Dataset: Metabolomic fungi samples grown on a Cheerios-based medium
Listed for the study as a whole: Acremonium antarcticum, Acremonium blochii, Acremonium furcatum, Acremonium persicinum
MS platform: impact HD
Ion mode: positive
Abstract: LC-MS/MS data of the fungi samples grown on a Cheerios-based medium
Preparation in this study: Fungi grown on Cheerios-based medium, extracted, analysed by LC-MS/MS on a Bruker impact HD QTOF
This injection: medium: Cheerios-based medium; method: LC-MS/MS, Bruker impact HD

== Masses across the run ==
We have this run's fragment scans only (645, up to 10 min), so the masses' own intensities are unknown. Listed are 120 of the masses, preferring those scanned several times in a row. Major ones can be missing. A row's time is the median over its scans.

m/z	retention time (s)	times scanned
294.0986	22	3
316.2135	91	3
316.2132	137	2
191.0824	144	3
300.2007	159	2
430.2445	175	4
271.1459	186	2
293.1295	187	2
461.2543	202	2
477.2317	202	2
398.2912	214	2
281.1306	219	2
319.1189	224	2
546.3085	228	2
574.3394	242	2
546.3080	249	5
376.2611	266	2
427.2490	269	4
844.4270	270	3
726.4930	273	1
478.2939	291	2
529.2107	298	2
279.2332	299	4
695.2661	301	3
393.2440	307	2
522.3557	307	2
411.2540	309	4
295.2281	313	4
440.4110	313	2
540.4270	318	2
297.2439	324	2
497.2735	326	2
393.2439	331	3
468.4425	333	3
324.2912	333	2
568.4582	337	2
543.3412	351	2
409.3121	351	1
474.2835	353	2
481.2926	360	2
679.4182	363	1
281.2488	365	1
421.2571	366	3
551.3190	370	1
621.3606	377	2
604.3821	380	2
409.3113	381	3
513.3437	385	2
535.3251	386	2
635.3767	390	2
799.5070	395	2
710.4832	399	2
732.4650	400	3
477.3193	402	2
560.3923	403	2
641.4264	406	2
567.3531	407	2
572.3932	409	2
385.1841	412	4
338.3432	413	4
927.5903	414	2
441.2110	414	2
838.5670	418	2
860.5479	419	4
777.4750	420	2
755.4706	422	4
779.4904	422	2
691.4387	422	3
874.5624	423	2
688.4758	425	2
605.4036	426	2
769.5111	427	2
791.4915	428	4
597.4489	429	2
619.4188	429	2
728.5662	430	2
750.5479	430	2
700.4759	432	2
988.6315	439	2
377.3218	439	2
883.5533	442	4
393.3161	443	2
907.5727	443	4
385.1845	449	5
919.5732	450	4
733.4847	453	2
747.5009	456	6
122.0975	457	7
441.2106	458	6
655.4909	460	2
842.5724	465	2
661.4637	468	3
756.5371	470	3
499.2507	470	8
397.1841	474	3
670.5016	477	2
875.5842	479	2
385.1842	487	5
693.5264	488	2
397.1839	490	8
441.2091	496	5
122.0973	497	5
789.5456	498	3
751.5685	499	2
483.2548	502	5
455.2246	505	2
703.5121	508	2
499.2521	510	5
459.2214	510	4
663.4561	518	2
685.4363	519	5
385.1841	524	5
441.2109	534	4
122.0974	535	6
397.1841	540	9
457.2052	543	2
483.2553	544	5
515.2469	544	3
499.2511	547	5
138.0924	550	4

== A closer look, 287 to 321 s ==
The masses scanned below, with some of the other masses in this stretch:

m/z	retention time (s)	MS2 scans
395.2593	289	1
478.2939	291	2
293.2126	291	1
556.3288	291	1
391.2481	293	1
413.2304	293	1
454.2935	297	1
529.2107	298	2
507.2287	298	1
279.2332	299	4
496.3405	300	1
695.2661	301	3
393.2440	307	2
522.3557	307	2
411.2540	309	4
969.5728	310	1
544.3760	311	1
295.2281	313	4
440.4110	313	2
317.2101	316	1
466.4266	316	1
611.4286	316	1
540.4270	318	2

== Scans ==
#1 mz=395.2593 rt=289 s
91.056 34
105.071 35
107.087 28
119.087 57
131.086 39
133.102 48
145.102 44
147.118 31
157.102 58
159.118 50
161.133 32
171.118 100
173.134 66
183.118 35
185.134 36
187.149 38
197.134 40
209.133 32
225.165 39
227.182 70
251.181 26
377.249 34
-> Tentative composition C26H35O3+.
Peaks:
- 377.249 = C26H33O2+ (H2O lost)
- 251.181 = C19H23+
- 227.182 = C17H23+
- 225.165 = C17H21+
- 209.133 = C16H17+
- 197.134 = C15H17+
- 187.149 = C14H19+
- 185.134 = C14H17+
- 183.118 = C14H15+
- 173.134 = C13H17+
- 171.118 = C13H15+
- 161.133 = C12H17+
- 159.118 = C12H15+
- 157.102 = C12H13+
- 147.118 = C11H15+
- 145.102 = C11H13+
- 133.102 = C10H13+
- 131.086 = C10H11+
- 119.087 = C9H11+
- 107.087 = C8H11+
- 105.071 = C8H9+

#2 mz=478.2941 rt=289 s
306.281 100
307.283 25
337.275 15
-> Tentatively GP-NAE 18:2, CCCCCC=CCC=CCCCCCCCC(=O)NCCOP(=O)(O)OCC(O)CO or a related isomer (C23H44NO7P, [M+H]+). Likely class: Glycerophospholipids.
Peaks:
- 337.275 = C21H37O3+
- 306.281 = C20H36NO+

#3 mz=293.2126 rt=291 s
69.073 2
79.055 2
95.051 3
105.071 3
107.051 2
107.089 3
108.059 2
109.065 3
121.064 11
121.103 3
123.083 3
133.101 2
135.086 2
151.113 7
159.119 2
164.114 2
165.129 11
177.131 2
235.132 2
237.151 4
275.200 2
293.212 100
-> Ion formula C18H29O3+; adduct and structure open.
Peaks:
- 293.212 = C18H29O3+ (precursor)
- 237.151 = C14H21O3+ (C4H8 lost)
- 165.129 = C11H17O+
- 159.119 = C12H15+
- 151.113 = C10H15O+
- 121.103 = C9H13+
- 121.064 = C8H9O+
- 109.065 = C7H9O+
- 108.059 = C7H8O+•
- 105.071 = C8H9+
- 95.051 = C6H7O+
- 79.055 = C6H7+

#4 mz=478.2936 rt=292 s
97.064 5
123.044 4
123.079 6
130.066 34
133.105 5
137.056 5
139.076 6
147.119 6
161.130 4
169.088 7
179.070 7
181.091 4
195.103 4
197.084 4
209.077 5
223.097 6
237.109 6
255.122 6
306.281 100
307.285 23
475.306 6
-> Tentatively GP-NAE 18:2, CCCCCC=CCC=CCCCCCCCC(=O)NCCOP(=O)(O)OCC(O)CO or a related isomer (C23H44NO7P, [M+H]+). Likely class: Glycerophospholipids.
Peaks:
- 306.281 = C20H36NO+
- 223.097 = C12H15O4+
- 195.103 = C11H15O3+
- 169.088 = C9H13O3+
- 147.119 = C11H15+
- 139.076 = C8H11O2+
- 130.066 = C9H8N+

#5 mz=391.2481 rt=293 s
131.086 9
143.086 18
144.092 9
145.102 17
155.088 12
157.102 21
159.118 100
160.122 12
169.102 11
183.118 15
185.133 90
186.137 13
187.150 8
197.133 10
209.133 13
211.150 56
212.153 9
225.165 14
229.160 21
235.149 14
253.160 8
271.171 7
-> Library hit: Mevastatin; C23H34O5; [M+H]+; CCC(C)C(=O)OC1CCC=C2C=CC(C)C(CCC3CC(O)CC(=O)O3)C21.
Peaks:
- 271.171 = C18H23O2+
- 229.160 = C16H21O+
- 225.165 = C17H21+
- 211.150 = C16H19+
- 209.133 = C16H17+
- 197.133 = C15H17+
- 187.150 = C14H19+
- 185.133 = C14H17+
- 183.118 = C14H15+
- 169.102 = C13H13+
- 159.118 = C12H15+
- 157.102 = C12H13+
- 155.088 = C12H11+
- 145.102 = C11H13+
- 143.086 = C11H11+
- 131.086 = C10H11+

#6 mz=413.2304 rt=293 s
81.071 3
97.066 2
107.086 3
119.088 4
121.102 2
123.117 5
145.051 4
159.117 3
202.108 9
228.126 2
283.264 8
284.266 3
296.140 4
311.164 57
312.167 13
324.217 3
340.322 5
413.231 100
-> Appears at about the same time as scan 5, and together they fit one molecule, C23H34O5, as [M+H]+ there and [M+Na]+ here. That would make the ion C23H34NaO5+.
Peaks:
- 413.231 = C23H34NaO5+ (precursor)
- 311.164 = C18H24NaO3+
- 145.051 = C6H9O4+
- 123.117 = C9H15+
- 121.102 = C9H13+
- 107.086 = C8H11+
- 97.066 = C6H9O+
- 81.071 = C6H9+

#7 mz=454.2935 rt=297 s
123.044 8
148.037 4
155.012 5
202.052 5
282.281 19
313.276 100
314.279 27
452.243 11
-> Fragments are those of a lysophosphatidylethanolamine. Mass fits LPE 16:0, C21H44NO7P, as [M+H]+.
Peaks:
- 313.276 = C19H37O3+
- 282.281 = C18H36NO+
- 155.012 = C3H8O5P+

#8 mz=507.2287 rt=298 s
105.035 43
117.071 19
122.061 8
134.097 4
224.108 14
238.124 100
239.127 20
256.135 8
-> [M+H]+ of Asperphenamate (C32H30N2O4); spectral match. O=C(NC(COC(=O)C(Cc1ccccc1)NC(=O)c1ccccc1)Cc1ccccc1)c1ccccc1 Stereochemistry is not determined.
Peaks:
- 256.135 = C16H18NO2+
- 238.124 = C16H16NO+
- 224.108 = C15H14NO+
- 134.097 = C9H12N+
- 122.061 = C7H8NO+
- 117.071 = C9H9+
- 105.035 = C7H5O+ benzoyl

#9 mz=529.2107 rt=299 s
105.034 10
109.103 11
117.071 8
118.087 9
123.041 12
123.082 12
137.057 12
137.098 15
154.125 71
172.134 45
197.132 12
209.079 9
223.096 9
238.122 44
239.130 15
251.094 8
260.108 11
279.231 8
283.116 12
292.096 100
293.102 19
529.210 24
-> Appears at about the same time as scan 8, and together they fit one molecule, C32H30N2O4, as [M+H]+ there and [M+Na]+ here. [M+Na]+ of C32H30N2O4, probably Asperphenamate, O=C(NC(COC(=O)C(Cc1ccccc1)NC(=O)c1ccccc1)Cc1ccccc1)c1ccccc1.
Ranked candidates for C32H30N2O4 [M+Na]+:
- Asperphenamate, O=C(NC(COC(=O)C(Cc1ccccc1)NC(=O)c1ccccc1)Cc1ccccc1)c1ccccc1 0.81
- other 0.19
Peaks:
- 529.210 = C32H30N2NaO4+ (precursor)
- 292.096 = C16H15NNaO3+
- 239.130 = C13H19O4+
- 238.122 = C14H17NNaO+
- 223.096 = C10H16NaO4+
- 172.134 = C9H18NO2+
- 154.125 = C9H16NO+
- 137.098 = C9H13O+
- 123.082 = C8H11O+
- 118.087 = C5H12NO2+
- 117.071 = C9H9+
- 109.103 = C8H13+
- 105.034 = C7H5O+ benzoyl

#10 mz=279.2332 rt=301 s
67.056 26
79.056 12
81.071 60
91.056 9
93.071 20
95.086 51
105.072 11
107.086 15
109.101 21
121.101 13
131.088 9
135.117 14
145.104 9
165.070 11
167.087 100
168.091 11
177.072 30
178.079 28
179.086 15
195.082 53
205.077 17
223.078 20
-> Ion formula C18H31O2+; adduct and structure open. This scan alone may not settle the call. Some main peaks are unassigned, so the spectrum may be mixed.

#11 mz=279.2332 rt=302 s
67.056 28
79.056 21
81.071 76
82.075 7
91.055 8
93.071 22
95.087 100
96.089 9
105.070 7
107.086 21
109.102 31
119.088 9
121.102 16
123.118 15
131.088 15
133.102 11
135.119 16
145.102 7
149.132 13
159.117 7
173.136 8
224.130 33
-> Likely the lipid FA 18:3 (C18H30O2, [M+H]+).
Peaks:
- 149.132 = C11H17+
- 145.102 = C11H13+
- 135.119 = C10H15+
- 133.102 = C10H13+
- 123.118 = C9H15+
- 121.102 = C9H13+
- 119.088 = C9H11+
- 109.102 = C8H13+
- 107.086 = C8H11+
- 105.070 = C8H9+
- 95.087 = C7H11+
- 93.071 = C7H9+
- 91.055 = C7H7+
- 81.071 = C6H9+

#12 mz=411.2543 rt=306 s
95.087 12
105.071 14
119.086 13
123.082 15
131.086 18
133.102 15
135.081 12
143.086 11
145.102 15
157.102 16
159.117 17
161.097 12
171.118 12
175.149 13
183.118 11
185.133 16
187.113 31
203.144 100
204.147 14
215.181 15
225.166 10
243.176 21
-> Ranked ion formulas (unconfirmed): C26H35O4+ 0.70. Top candidate: [M+H]+ of C26H34O4. Under C26H35O4+: assigned ions: 243.176 C17H23O+, 225.166 C17H21+, 215.181 C16H23+, 203.144 C14H19O+, 187.113 C13H15O+, 185.133 C14H17+, 183.118 C14H15+, 175.149 C13H19+, 171.118 C13H15+, 161.097 C11H13O+, 159.117 C12H15+, 157.102 C12H13+, 145.102 C11H13+, 143.086 C11H11+, 135.081 C9H11O+, 133.102 C10H13+, 131.086 C10H11+, 123.082 C8H11O+, 119.086 C9H11+, 105.071 C8H9+, 95.087 C7H11+. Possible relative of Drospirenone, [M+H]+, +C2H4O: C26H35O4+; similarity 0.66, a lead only.

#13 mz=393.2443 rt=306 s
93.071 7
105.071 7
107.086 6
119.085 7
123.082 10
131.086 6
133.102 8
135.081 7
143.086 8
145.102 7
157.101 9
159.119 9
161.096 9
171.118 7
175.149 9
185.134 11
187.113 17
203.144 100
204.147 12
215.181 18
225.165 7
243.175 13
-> Ranked ion formulas (unconfirmed): C26H33O3+ 0.70; C19H38O6P+ 0.29. Under C26H33O3+: assigned product ions: 243.175 C17H23O+, 225.165 C17H21+, 215.181 C16H23+, 203.144 C14H19O+, 187.113 C13H15O+, 185.134 C14H17+, 175.149 C13H19+, 171.118 C13H15+, 161.096 C11H13O+, 159.119 C12H15+, 157.101 C12H13+, 145.102 C11H13+, 143.086 C11H11+, 135.081 C9H11O+, 133.102 C10H13+, 131.086 C10H11+, 123.082 C8H11O+, 119.085 C9H11+, 107.086 C8H11+, 105.071 C8H9+, 93.071 C7H9+.

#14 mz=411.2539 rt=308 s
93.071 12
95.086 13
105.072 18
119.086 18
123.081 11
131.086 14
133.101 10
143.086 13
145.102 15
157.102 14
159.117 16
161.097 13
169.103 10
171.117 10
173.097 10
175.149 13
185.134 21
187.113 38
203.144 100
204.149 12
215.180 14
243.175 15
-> Ranked ion formulas (unconfirmed): C26H35O4+ 0.67. Top candidate: [M+H]+ of C26H34O4. Under C26H35O4+: fragments: 243.175 C17H23O+, 215.180 C16H23+, 203.144 C14H19O+, 187.113 C13H15O+, 185.134 C14H17+, 175.149 C13H19+, 173.097 C12H13O+, 171.117 C13H15+, 169.103 C13H13+, 161.097 C11H13O+, 159.117 C12H15+, 157.102 C12H13+, 145.102 C11H13+, 143.086 C11H11+, 131.086 C10H11+, 123.081 C8H11O+, 119.086 C9H11+, 105.072 C8H9+, 95.086 C7H11+, 93.071 C7H9+. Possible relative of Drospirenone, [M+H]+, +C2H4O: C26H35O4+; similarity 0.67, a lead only.

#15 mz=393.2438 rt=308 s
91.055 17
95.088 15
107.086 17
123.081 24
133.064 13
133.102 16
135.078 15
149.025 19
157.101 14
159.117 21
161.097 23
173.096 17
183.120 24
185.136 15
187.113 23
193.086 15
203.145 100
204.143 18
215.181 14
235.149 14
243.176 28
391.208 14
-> By mass alone: 133.102 C10H13+, 107.086 C8H11+, 91.055 C7H7+.

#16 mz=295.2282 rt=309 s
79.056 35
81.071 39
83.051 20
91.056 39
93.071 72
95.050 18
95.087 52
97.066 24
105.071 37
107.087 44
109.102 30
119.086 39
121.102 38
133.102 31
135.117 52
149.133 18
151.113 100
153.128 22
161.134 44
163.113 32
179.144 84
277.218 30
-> Ion C18H31O3+, likely [M+H]+ of C18H30O3; structure open.
Peaks:
- 277.218 = C18H29O2+ (H2O lost)
- 179.144 = C12H19O+
- 163.113 = C11H15O+
- 161.134 = C12H17+
- 153.128 = C10H17O+
- 151.113 = C10H15O+
- 149.133 = C11H17+
- 135.117 = C10H15+
- 133.102 = C10H13+
- 121.102 = C9H13+
- 119.086 = C9H11+
- 109.102 = C8H13+
- 107.087 = C8H11+
- 105.071 = C8H9+
- 97.066 = C6H9O+
- 95.087 = C7H11+
- 95.050 = C6H7O+
- 93.071 = C7H9+
- 91.056 = C7H7+
- 83.051 = C5H7O+
- 81.071 = C6H9+
- 79.056 = C6H7+

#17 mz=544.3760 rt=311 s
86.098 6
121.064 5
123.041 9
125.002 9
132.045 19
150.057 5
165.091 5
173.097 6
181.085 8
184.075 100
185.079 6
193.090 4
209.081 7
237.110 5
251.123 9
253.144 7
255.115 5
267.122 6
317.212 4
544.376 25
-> By mass alone: 86.098 C5H12N+. Ranked ion formulas (unconfirmed): C27H56NNaO6P+ 0.34.

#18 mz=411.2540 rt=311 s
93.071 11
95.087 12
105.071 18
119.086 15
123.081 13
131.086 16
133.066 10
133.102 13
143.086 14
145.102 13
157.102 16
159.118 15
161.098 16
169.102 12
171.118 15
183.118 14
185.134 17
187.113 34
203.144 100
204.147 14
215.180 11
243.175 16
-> Ranked ion formulas (unconfirmed): C26H35O4+ 0.66; C19H40O7P+ 0.10. Top candidate: [M+H]+ of C26H34O4. Under C26H35O4+: peaks explained: 243.175 C17H23O+, 215.180 C16H23+, 203.144 C14H19O+, 187.113 C13H15O+, 185.134 C14H17+, 183.118 C14H15+, 171.118 C13H15+, 169.102 C13H13+, 161.098 C11H13O+, 159.118 C12H15+, 157.102 C12H13+, 145.102 C11H13+, 143.086 C11H11+, 133.102 C10H13+, 133.066 C9H9O+, 131.086 C10H11+, 123.081 C8H11O+, 119.086 C9H11+, 105.071 C8H9+, 95.087 C7H11+, 93.071 C7H9+. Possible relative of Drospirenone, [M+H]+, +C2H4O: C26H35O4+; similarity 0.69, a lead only.

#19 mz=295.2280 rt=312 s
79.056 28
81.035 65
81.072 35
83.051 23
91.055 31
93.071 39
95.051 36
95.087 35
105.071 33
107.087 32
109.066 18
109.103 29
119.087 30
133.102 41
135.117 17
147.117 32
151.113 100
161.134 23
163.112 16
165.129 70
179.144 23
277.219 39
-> Likely the lipid FA 18:3;O (C18H30O3, [M+H]+).
Peaks:
- 277.219 = C18H29O2+ (H2O lost)
- 179.144 = C12H19O+
- 165.129 = C11H17O+
- 163.112 = C11H15O+
- 161.134 = C12H17+
- 151.113 = C10H15O+
- 147.117 = C11H15+
- 135.117 = C10H15+
- 133.102 = C10H13+
- 119.087 = C9H11+
- 109.103 = C8H13+
- 109.066 = C7H9O+
- 107.087 = C8H11+
- 105.071 = C8H9+
- 95.087 = C7H11+
- 95.051 = C6H7O+
- 93.071 = C7H9+
- 91.055 = C7H7+
- 83.051 = C5H7O+
- 81.072 = C6H9+
- 81.035 = C5H5O+

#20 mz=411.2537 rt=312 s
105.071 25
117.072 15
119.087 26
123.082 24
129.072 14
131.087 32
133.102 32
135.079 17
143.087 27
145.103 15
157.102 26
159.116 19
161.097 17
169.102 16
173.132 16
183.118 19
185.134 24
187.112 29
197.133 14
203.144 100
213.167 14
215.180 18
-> By mass alone: 157.102 C12H13+, 145.103 C11H13+, 143.087 C11H11+, 133.102 C10H13+, 131.087 C10H11+, 129.072 C10H9+, 123.082 C8H11O+, 119.087 C9H11+, 105.071 C8H9+. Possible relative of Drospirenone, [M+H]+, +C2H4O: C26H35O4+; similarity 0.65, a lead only.

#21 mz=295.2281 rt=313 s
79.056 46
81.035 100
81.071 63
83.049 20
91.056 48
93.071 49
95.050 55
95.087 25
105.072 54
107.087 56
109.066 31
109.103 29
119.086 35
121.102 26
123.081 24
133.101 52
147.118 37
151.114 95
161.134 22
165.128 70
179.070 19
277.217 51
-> A weak lead: FA 18:3;O, C18H30O3, [M+H]+.
Peaks:
- 277.217 = C18H29O2+ (H2O lost)
- 165.128 = C11H17O+
- 161.134 = C12H17+
- 151.114 = C10H15O+
- 147.118 = C11H15+
- 133.101 = C10H13+
- 123.081 = C8H11O+
- 121.102 = C9H13+
- 119.086 = C9H11+
- 109.066 = C7H9O+
- 107.087 = C8H11+
- 105.072 = C8H9+
- 95.087 = C7H11+
- 95.050 = C6H7O+
- 93.071 = C7H9+
- 91.056 = C7H7+
- 83.049 = C5H7O+
- 81.071 = C6H9+
- 81.035 = C5H5O+
- 79.056 = C6H7+

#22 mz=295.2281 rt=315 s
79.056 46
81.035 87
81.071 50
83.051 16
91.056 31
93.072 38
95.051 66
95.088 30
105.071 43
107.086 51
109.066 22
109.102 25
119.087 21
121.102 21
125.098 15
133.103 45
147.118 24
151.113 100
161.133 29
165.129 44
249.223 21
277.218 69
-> A weak lead: FA 18:3;O, C18H30O3, [M+H]+.
Peaks:
- 277.218 = C18H29O2+ (H2O lost)
- 249.223 = C17H29O+ (CH2O2 lost)
- 165.129 = C11H17O+
- 161.133 = C12H17+
- 151.113 = C10H15O+
- 147.118 = C11H15+
- 133.103 = C10H13+
- 125.098 = C8H13O+
- 121.102 = C9H13+
- 119.087 = C9H11+
- 109.102 = C8H13+
- 109.066 = C7H9O+
- 107.086 = C8H11+
- 105.071 = C8H9+
- 95.051 = C6H7O+
- 93.072 = C7H9+
- 91.056 = C7H7+
- 83.051 = C5H7O+
- 81.071 = C6H9+
- 81.035 = C5H5O+
- 79.056 = C6H7+

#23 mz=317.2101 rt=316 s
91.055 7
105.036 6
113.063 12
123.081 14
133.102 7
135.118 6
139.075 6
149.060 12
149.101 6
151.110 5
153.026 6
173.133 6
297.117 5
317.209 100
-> Comes out with scan 19, and together they fit one molecule, C18H30O3, as [M+H]+ there and [M+Na]+ here. That would make the ion C18H30NaO3+.
Peaks:
- 317.209 = C18H30NaO3+ (precursor)
- 151.110 = C8H16NaO+
- 149.060 = C9H9O2+
- 135.118 = C10H15+
- 133.102 = C10H13+
- 123.081 = C8H11O+
- 91.055 = C7H7+

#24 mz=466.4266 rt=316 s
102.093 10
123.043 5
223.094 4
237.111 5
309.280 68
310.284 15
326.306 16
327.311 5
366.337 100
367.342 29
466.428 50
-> Ranked ion formulas (unconfirmed): C29H56NO3+ 0.71. Top candidate: [M+H]+ of C29H55NO3. Under C29H56NO3+: fragments: 366.337 C23H44NO2+, 326.306 C20H40NO2+, 309.280 C20H37O2+, 102.093 C5H12NO+.

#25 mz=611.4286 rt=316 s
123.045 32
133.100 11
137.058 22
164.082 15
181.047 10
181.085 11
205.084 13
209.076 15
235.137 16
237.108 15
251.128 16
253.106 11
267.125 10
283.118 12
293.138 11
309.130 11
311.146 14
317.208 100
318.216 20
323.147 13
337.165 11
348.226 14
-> Appears at about the same time as scan 19, and the two masses fit one molecule, C18H30O3, as [M+H]+ there and [2M+Na]+ here. So this ion is probably C36H60NaO6+.

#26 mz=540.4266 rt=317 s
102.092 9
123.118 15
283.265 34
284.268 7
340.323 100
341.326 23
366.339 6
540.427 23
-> Ion C31H58NO6+, likely [M+H]+ of C31H57NO6; structure open.
Ranked candidates for C31H57NO6 [M+H]+:
- CCCCCCCCCCCCCCCC(=O)OCCN1C(C)(C)CC(OC(=O)CCC(=O)O)CC1(C)C (in silico) 0.23
- other 0.77
Peaks:
- 540.427 = C31H58NO6+ (precursor)
- 366.339 = C23H44NO2+
- 340.323 = C21H42NO2+
- 283.265 = C18H35O2+
- 123.118 = C9H15+
- 102.092 = C5H12NO+

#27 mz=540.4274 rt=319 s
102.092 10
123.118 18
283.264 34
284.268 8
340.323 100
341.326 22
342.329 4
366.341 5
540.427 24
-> Ion C31H58NO6+, likely [M+H]+ of C31H57NO6; structure open. Likely class: Fatty Acyls.
Ranked candidates for C31H57NO6 [M+H]+:
- CCCCCCCCCCCCCCCC(=O)OCCN1C(C)(C)CC(OC(=O)CCC(=O)O)CC1(C)C (in silico) 0.23
- other 0.77
Peaks:
- 540.427 = C31H58NO6+ (precursor)
- 366.341 = C23H44NO2+
- 340.323 = C21H42NO2+
- 283.264 = C18H35O2+
- 123.118 = C9H15+
- 102.092 = C5H12NO+

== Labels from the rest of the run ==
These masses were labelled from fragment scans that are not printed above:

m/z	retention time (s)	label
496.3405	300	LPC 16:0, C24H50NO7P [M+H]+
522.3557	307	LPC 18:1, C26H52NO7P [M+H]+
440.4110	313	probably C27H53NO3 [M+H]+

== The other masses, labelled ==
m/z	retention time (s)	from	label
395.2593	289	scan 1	tentatively C26H35O3+
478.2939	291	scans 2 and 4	tentatively GP-NAE 18:2 or an isomer, C23H44NO7P [M+H]+
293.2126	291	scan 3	C18H29O3+
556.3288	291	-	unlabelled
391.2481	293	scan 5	putatively Mevastatin, C23H34O5 [M+H]+
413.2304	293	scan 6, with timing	probably [M+Na]+ of the molecule that gives 391.2481 (putatively Mevastatin)
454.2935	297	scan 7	LPE 16:0, C21H44NO7P [M+H]+
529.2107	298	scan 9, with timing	probably [M+Na]+ of the molecule that gives 507.2287 (putatively Asperphenamate)
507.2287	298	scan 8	putatively Asperphenamate, C32H30N2O4 [M+H]+
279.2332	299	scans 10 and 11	likely FA 18:3, C18H30O2 [M+H]+
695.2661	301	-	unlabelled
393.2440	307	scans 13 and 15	unlabelled
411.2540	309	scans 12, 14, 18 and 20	unlabelled
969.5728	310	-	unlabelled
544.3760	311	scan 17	unlabelled
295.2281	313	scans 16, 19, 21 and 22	likely FA 18:3;O, C18H30O3 [M+H]+
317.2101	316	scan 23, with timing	probably [M+Na]+ of the molecule that gives 295.2281 (likely FA 18:3;O)
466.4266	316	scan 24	unlabelled
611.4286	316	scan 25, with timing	probably [2M+Na]+ of the molecule that gives 295.2281 (likely FA 18:3;O)
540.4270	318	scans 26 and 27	probably C31H57NO6 [M+H]+

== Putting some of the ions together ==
- At 293 s, 2 masses probably come from one molecule, putatively Mevastatin (C23H34O5): 391.2481 [M+H]+ and 413.2304 [M+Na]+.
- At 298 s, 2 masses probably come from one molecule, putatively Asperphenamate (C32H30N2O4): 507.2287 [M+H]+ and 529.2107 [M+Na]+.
- At 313 s, 3 masses probably come from one molecule, likely FA 18:3;O (C18H30O3): 295.2281 [M+H]+, 317.2101 [M+Na]+ and 611.4286 [2M+Na]+.